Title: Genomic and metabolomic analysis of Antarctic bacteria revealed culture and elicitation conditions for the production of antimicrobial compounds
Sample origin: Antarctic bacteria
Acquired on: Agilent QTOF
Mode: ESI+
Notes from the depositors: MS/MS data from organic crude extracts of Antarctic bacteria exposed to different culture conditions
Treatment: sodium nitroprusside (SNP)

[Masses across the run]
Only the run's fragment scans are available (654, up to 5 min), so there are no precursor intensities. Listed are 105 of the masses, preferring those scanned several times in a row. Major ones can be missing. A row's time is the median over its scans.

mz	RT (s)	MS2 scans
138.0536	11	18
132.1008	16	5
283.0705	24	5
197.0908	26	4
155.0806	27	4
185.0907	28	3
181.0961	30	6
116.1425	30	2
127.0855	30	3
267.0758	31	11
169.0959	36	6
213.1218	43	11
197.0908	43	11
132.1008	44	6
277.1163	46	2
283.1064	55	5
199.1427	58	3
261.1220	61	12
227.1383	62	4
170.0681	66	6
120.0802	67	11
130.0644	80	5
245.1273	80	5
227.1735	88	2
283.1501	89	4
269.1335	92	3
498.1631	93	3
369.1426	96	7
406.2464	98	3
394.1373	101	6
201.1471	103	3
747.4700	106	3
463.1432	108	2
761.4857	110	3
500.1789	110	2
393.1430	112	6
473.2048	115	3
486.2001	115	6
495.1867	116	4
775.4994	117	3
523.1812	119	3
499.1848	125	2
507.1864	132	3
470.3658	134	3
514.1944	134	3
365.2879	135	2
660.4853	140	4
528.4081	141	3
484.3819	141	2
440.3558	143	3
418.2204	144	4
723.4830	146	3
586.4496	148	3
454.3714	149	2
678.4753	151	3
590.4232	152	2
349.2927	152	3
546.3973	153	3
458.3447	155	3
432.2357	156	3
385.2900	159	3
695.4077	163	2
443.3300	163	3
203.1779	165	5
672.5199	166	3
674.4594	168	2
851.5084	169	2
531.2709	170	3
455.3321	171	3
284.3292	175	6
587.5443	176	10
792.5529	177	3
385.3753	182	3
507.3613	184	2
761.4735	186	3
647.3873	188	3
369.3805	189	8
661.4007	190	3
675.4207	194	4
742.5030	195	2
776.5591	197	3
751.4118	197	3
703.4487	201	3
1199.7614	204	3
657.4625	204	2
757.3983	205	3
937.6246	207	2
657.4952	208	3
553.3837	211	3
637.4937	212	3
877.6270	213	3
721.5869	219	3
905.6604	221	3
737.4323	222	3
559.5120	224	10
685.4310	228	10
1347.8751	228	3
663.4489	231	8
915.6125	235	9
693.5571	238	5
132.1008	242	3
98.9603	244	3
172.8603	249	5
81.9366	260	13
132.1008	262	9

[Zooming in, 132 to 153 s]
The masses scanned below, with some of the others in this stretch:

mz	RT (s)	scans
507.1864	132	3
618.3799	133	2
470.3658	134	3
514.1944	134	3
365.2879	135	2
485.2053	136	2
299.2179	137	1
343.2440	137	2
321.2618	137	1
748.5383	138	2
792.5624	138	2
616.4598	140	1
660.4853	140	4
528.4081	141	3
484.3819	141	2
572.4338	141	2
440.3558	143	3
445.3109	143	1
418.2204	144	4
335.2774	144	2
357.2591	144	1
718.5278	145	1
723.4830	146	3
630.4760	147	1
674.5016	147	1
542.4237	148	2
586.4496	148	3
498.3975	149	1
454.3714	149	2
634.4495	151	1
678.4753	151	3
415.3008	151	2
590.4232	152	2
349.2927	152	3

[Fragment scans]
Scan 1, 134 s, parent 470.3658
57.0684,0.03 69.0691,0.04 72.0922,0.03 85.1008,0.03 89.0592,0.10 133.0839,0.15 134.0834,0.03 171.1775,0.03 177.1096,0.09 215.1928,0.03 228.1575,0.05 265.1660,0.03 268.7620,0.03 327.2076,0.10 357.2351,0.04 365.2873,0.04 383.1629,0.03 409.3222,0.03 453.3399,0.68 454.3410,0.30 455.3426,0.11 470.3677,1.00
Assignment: [M+NH4]+ of C23H48O8; best candidate, uncertain: CCCCCCCCCOCCOCCOCCOCCOCCOCCOCCO. A better scan would help confirm this.
Assigned peaks:
m/z 57.0684 C4H9+
m/z 69.0691 C5H9+
m/z 85.1008 C6H13+
m/z 89.0592 C4H9O2+
m/z 133.0839 C6H13O3+
m/z 228.1575 C12H22NO3+
m/z 365.2873 C19H41O6+ loss of C4H11NO2
m/z 453.3399 C23H49O8+ loss of NH3
m/z 470.3677 precursor
Possible structures for C23H48O8 [M+NH4]+ (probability):
CCCCCCCCCOCCOCCOCCOCCOCCOCCOCCO 0.50
other 0.50

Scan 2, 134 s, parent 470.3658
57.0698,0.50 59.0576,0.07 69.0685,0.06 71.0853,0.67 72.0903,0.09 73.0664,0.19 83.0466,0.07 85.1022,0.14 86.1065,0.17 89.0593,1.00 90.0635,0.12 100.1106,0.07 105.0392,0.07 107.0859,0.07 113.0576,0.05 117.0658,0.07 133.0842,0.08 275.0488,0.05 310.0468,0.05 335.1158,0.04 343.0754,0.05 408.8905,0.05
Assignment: [M+NH4]+ of C23H48O8; a weak lead is CCCCCCCCCOCCOCCOCCOCCOCCOCCOCCO or something close to it. Class: Organooxygen compounds.
Assigned peaks:
m/z 57.0698 C4H9+
m/z 69.0685 C5H9+
m/z 71.0853 C5H11+
m/z 85.1022 C6H13+
m/z 89.0593 C4H9O2+
m/z 107.0859 C8H11+
m/z 133.0842 C6H13O3+
Possible structures for C23H48O8 [M+NH4]+ (probability):
CCCCCCCCCOCCOCCOCCOCCOCCOCCOCCO 0.41
CCC(C)CCCCCOCCOCCOCCOCCOCCOCCOCCO (in silico) 0.03
CC(C)CCCCCCOCCOCCOCCOCCOCCOCCOCCO (in silico) 0.03
other 0.53

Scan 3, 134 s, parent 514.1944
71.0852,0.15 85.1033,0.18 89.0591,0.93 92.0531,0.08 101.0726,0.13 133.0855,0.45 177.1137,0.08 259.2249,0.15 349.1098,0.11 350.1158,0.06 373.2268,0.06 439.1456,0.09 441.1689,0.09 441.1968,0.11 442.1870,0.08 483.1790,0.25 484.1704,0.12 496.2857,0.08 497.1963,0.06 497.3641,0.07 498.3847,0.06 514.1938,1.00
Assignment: By mass alone: 89.0591 C4H9O2+, 71.0852 C5H11+. Often a marker: 89.0591 (polyethylene glycol unit); isomers are possible.

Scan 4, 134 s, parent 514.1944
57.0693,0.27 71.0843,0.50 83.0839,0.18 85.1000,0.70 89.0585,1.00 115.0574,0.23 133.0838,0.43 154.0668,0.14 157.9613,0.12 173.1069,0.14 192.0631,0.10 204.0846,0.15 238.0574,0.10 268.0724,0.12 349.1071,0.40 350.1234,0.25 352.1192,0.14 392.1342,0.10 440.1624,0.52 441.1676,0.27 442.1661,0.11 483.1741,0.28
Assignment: By mass alone: 89.0585 C4H9O2+, 85.1000 C6H13+, 83.0839 C6H11+, 71.0843 C5H11+, 57.0693 C4H9+. Often a marker: 89.0585 (polyethylene glycol unit); isomers are possible.

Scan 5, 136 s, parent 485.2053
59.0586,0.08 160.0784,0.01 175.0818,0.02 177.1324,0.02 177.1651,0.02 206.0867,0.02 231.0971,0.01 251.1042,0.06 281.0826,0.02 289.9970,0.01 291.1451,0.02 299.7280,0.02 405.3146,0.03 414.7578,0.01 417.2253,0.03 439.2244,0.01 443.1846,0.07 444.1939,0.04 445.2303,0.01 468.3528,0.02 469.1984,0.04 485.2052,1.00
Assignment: By mass alone: 59.0586 C2H7N2+. Tentative formulas, best first: C19H38N2O8PS+ 0.12.

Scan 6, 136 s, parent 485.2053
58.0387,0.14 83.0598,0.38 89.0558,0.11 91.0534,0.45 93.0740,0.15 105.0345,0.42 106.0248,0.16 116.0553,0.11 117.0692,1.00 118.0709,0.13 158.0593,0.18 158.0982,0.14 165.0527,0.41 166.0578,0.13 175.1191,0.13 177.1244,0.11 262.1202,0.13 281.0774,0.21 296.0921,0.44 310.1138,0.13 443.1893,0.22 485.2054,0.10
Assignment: No annotation.

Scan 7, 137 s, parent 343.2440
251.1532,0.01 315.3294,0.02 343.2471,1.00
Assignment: Ion formula C17H36NaO5+; adduct and structure open. Another ion of the same compound would help confirm this.

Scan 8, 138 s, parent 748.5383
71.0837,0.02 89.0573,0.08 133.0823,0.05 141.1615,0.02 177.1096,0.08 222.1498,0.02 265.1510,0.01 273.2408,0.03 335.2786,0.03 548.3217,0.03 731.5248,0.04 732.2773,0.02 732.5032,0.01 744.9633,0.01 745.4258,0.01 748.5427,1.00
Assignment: Best ion formula, uncertain: C36H78NO14+.

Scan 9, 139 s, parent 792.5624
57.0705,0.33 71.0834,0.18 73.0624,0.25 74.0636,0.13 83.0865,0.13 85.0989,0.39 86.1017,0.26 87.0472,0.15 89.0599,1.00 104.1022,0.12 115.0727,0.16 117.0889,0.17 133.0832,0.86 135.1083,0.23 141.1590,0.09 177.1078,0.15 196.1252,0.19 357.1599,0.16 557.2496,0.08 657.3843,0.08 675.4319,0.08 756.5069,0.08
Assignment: Best ion formula, uncertain: C38H82NO15+. A better scan would help confirm this. Some main peaks are unassigned, so the spectrum may be mixed.

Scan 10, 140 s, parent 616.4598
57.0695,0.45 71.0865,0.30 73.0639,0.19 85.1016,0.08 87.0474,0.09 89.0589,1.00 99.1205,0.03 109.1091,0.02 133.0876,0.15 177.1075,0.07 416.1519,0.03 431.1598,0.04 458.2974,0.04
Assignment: Likely formula C30H62O11 ([M+NH4]+, ion C30H66NO11+). Class: Organooxygen compounds.
Assigned peaks:
m/z 57.0695 C4H9+
m/z 71.0865 C5H11+
m/z 73.0639 C4H9O+
m/z 85.1016 C6H13+
m/z 89.0589 C4H9O2+
Possible structures for C30H62O11 [M+NH4]+ (probability):
CCCCCCCCCCOCCOCCOCCOCCOCCOCCOCCOCCOCCOCCO 0.46
other 0.54

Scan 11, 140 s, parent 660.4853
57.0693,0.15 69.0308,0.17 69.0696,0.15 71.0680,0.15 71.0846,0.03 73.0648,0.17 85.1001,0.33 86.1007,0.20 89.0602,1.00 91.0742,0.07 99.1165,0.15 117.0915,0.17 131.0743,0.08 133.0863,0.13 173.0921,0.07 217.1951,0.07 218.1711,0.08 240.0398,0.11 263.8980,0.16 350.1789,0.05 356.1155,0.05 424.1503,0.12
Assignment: Likely formula C32H66O12 ([M+NH4]+, ion C32H70NO12+).
Assigned peaks:
m/z 57.0693 C4H9+
m/z 69.0696 C5H9+
m/z 73.0648 C4H9O+
m/z 85.1001 C6H13+
m/z 89.0602 C4H9O2+
m/z 91.0742 C4H11O2+
m/z 99.1165 C7H15+
m/z 117.0915 C6H13O2+
m/z 133.0863 C6H13O3+
m/z 217.1951 C16H25+
m/z 350.1789 C15H28NO8+
Possible structures for C32H66O12 [M+NH4]+ (probability):
CCCCCCCCCCOCCOCCOCCOCCOCCOCCOCCOCCOCCOCCOCCO 0.38
CCCCCCCCOCCCCOCCOCCOCCOCCOCCOCCOCCOCCOCCOCCO 0.06
CCCCCCCCOCC(CC)OCCOCCOCCOCCOCCOCCOCCOCCOCCOCCO 0.05
CCCCCCOCCOCCOCCOCCOCCOCCOCCOCCOCCOCCOCCOCCCC 0.03
other 0.48

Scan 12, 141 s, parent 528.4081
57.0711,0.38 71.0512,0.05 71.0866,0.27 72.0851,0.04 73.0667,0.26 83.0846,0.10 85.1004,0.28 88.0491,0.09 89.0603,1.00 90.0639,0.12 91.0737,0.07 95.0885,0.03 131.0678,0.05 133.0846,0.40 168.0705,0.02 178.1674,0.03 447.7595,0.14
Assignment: [M+NH4]+ of C26H54O9; a weak lead is CCCCCCCCCCOCCOCCOCCOCCOCCOCCOCCOCCO or something close to it. Class: Organooxygen compounds.
Assigned peaks:
m/z 57.0711 C4H9+
m/z 71.0866 C5H11+
m/z 83.0846 C6H11+
m/z 85.1004 C6H13+
m/z 89.0603 C4H9O2+
m/z 91.0737 C4H11O2+
m/z 133.0846 C6H13O3+

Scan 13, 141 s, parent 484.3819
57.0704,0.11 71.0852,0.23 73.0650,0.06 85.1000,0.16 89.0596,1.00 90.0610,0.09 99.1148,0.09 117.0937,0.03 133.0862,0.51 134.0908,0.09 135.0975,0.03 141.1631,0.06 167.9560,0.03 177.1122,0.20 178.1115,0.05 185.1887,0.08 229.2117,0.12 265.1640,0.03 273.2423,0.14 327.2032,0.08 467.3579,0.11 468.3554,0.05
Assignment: [M+NH4]+ of C24H50O8; a weak lead is CCCCCCCCCCOCCOCCOCCOCCOCCOCCOCCO or something close to it. Class: Organooxygen compounds.
Assigned peaks:
m/z 57.0704 C4H9+
m/z 71.0852 C5H11+
m/z 73.0650 C4H9O+
m/z 85.1000 C6H13+
m/z 89.0596 C4H9O2+
m/z 133.0862 C6H13O3+
m/z 141.1631 C10H21+
m/z 177.1122 C8H17O4+
m/z 185.1887 C12H25O+
m/z 327.2032 C14H31O8+ loss of C10H23N
m/z 467.3579 C24H51O8+ loss of NH3
m/z 468.3554 C23H50NO8+ loss of CH4

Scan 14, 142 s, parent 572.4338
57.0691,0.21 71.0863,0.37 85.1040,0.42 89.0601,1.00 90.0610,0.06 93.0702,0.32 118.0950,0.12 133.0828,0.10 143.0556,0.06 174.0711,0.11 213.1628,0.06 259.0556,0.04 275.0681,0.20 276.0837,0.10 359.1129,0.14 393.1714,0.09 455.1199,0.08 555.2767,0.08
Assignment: [M+NH4]+ of C28H58O10; probably CCCCCCCCCCOCCOCCOCCOCCOCCOCCOCCOCCOCCO or a near isomer.
Assigned peaks:
m/z 57.0691 C4H9+
m/z 71.0863 C5H11+
m/z 89.0601 C4H9O2+
m/z 93.0702 C7H9+
m/z 213.1628 C16H21+

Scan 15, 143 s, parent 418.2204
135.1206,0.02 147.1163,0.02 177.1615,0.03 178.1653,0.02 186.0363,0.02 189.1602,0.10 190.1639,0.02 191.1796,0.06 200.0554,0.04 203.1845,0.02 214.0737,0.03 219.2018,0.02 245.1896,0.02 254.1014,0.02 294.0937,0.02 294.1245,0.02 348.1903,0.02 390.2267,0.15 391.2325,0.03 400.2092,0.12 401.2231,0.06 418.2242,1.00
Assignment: Losses from the precursor: H2O to 400.2092, CO to 390.2267.

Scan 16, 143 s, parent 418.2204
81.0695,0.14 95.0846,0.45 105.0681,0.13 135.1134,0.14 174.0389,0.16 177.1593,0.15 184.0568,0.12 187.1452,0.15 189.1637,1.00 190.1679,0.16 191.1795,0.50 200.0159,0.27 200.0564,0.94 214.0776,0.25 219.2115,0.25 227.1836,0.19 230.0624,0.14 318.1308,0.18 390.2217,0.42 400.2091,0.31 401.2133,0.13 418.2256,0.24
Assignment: Losses from the precursor: H2O to 400.2091.

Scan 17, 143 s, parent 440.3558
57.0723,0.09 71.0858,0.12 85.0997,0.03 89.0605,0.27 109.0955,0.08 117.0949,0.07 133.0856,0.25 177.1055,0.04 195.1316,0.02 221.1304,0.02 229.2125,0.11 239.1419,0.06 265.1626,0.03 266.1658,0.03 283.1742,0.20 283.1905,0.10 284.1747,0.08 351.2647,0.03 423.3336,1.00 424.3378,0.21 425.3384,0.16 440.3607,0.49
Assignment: Likely formula C22H46O7 ([M+NH4]+, ion C22H50NO7+). Class: Organooxygen compounds. A better scan would help confirm this.
Assigned peaks:
m/z 71.0858 C5H11+
m/z 89.0605 C4H9O2+
m/z 133.0856 C6H13O3+
m/z 283.1742 C12H27O7+ loss of C10H23N
m/z 423.3336 C22H47O7+ loss of NH3
m/z 440.3607 precursor
Possible structures for C22H46O7 [M+NH4]+ (probability):
CCCCCCCCCCOCCOCCOCCOCCOCCOCCO 0.41
CC(C)CCCCCCCOCCOCCOCCOCCOCCOCCO 0.05
other 0.54

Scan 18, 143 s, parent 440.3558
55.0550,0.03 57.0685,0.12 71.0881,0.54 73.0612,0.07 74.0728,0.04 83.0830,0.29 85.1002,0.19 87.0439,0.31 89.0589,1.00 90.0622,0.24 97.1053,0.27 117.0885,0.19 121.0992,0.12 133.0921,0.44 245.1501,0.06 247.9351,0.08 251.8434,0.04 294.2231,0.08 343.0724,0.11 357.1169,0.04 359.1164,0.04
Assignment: Likely formula C22H46O7 ([M+NH4]+, ion C22H50NO7+). Some main peaks are unassigned, so the spectrum may be mixed.

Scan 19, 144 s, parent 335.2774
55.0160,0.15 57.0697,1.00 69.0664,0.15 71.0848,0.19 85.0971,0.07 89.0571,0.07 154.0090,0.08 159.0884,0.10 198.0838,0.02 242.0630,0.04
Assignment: Likely formula C18H38O5 ([M+H]+, ion C18H39O5+). Class: Organooxygen compounds. A better scan would help confirm this.
Assigned peaks:
m/z 55.0160 C3H3O+
m/z 57.0697 C4H9+
m/z 71.0848 C5H11+
Possible structures for C18H38O5 [M+H]+ (probability):
2-[2-[2-(2-decoxyethoxy)ethoxy]ethoxy]ethanol, CCCCCCCCCCOCCOCCOCCOCCO 0.42
2-[2-[2-[2-(3-methylnonoxy)ethoxy]ethoxy]ethoxy]ethanol, CCCCCCC(C)CCOCCOCCOCCOCCO 0.05
other 0.53

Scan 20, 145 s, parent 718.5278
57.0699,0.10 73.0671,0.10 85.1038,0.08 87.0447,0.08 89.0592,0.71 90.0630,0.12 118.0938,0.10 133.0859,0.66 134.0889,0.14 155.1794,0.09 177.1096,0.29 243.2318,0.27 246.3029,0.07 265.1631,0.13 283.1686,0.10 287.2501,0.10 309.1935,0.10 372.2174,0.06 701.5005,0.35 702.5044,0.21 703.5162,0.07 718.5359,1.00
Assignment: Ion formula C35H76NO13+; adduct and structure open. Class: Organooxygen compounds.
Assigned peaks:
m/z 57.0699 C4H9+
m/z 87.0447 C4H7O2+
m/z 89.0592 C4H9O2+
m/z 133.0859 C6H13O3+
m/z 155.1794 C11H23+
m/z 243.2318 C15H31O2+
m/z 265.1631 C12H25O6+
m/z 283.1686 C19H23O2+
m/z 372.2174 C22H30NO4+
m/z 701.5005 C35H73O13+ loss of NH3
m/z 702.5044 C34H72NO13+ loss of CH4
m/z 718.5359 precursor

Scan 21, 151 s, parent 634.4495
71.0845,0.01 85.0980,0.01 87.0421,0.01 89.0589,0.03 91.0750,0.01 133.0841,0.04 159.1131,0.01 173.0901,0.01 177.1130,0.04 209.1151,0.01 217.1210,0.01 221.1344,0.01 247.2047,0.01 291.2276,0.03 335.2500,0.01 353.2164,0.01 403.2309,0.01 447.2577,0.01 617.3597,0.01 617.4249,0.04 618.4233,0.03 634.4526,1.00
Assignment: Ion formula C33H64NO10+; adduct and structure open.
Assigned peaks:
m/z 71.0845 C5H11+
m/z 89.0589 C4H9O2+
m/z 91.0750 C4H11O2+
m/z 133.0841 C6H13O3+
m/z 177.1130 C8H17O4+
m/z 209.1151 C12H17O3+
m/z 217.1210 C14H17O2+
m/z 247.2047 C17H27O+
m/z 353.2164 C16H33O8+
m/z 403.2309 C20H35O8+
m/z 447.2577 C22H39O9+ loss of C11H25NO
m/z 617.4249 C33H61O10+ loss of NH3
m/z 618.4233 C32H60NO10+ loss of CH4
m/z 634.4526 precursor

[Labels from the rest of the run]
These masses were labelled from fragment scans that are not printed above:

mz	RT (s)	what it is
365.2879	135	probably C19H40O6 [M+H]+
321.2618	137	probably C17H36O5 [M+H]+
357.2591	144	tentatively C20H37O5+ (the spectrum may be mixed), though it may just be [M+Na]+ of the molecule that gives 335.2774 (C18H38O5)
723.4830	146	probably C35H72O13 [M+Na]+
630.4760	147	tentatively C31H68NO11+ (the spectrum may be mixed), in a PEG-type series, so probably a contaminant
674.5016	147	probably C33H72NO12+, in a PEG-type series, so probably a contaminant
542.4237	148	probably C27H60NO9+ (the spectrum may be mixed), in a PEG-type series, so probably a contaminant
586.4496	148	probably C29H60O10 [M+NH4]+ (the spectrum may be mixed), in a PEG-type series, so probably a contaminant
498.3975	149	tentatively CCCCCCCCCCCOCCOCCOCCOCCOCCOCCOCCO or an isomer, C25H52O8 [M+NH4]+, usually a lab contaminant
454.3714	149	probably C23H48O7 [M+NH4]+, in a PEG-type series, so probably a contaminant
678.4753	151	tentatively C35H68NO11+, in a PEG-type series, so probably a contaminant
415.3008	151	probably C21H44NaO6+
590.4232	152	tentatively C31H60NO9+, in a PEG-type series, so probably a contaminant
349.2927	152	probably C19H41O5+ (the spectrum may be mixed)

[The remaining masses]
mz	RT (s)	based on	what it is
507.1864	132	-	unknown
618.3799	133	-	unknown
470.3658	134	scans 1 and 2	tentatively CCCCCCCCCOCCOCCOCCOCCOCCOCCOCCO, C23H48O8 [M+NH4]+, usually a lab contaminant
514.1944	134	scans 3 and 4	unknown
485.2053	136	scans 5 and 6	unknown
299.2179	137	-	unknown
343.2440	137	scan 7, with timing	probably [M+Na]+ of the molecule that gives 321.2618 (C17H36O5)
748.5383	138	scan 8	tentatively C36H78NO14+
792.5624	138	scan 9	tentatively C38H82NO15+ (the spectrum may be mixed)
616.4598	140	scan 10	probably C30H62O11 [M+NH4]+, in a PEG-type series, so probably a contaminant
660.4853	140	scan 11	probably C32H66O12 [M+NH4]+, in a PEG-type series, so probably a contaminant
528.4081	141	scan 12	tentatively CCCCCCCCCCOCCOCCOCCOCCOCCOCCOCCOCCO or an isomer, C26H54O9 [M+NH4]+, usually a lab contaminant
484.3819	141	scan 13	tentatively CCCCCCCCCCOCCOCCOCCOCCOCCOCCOCCO or an isomer, C24H50O8 [M+NH4]+, usually a lab contaminant
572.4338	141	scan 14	likely CCCCCCCCCCOCCOCCOCCOCCOCCOCCOCCOCCOCCO or an isomer, C28H58O10 [M+NH4]+, usually a lab contaminant
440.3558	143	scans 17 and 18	probably C22H46O7 [M+NH4]+, in a PEG-type series, so probably a contaminant
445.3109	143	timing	probably [M+Na]+ of the molecule that gives 440.3558 (C22H46O7), in a PEG-type series, so probably a contaminant
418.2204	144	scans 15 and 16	unknown
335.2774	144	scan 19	probably C18H38O5 [M+H]+
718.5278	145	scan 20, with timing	probably [M+NH4]+ of the molecule that gives 723.4830 (C35H72O13)
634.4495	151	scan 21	C33H64NO10+, in a PEG-type series, so probably a contaminant

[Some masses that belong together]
- At 137 s, 2 masses probably come from one molecule, C17H36O5: 321.2618 [M+H]+ and 343.2440 [M+Na]+.
- At 143 s, 2 masses probably come from one molecule, C22H46O7, in a PEG-type series, so probably a contaminant: 440.3558 [M+NH4]+ and 445.3109 [M+Na]+.
- At 146 s, 2 masses probably come from one molecule, C35H72O13: 723.4830 [M+Na]+ and 718.5278 [M+NH4]+.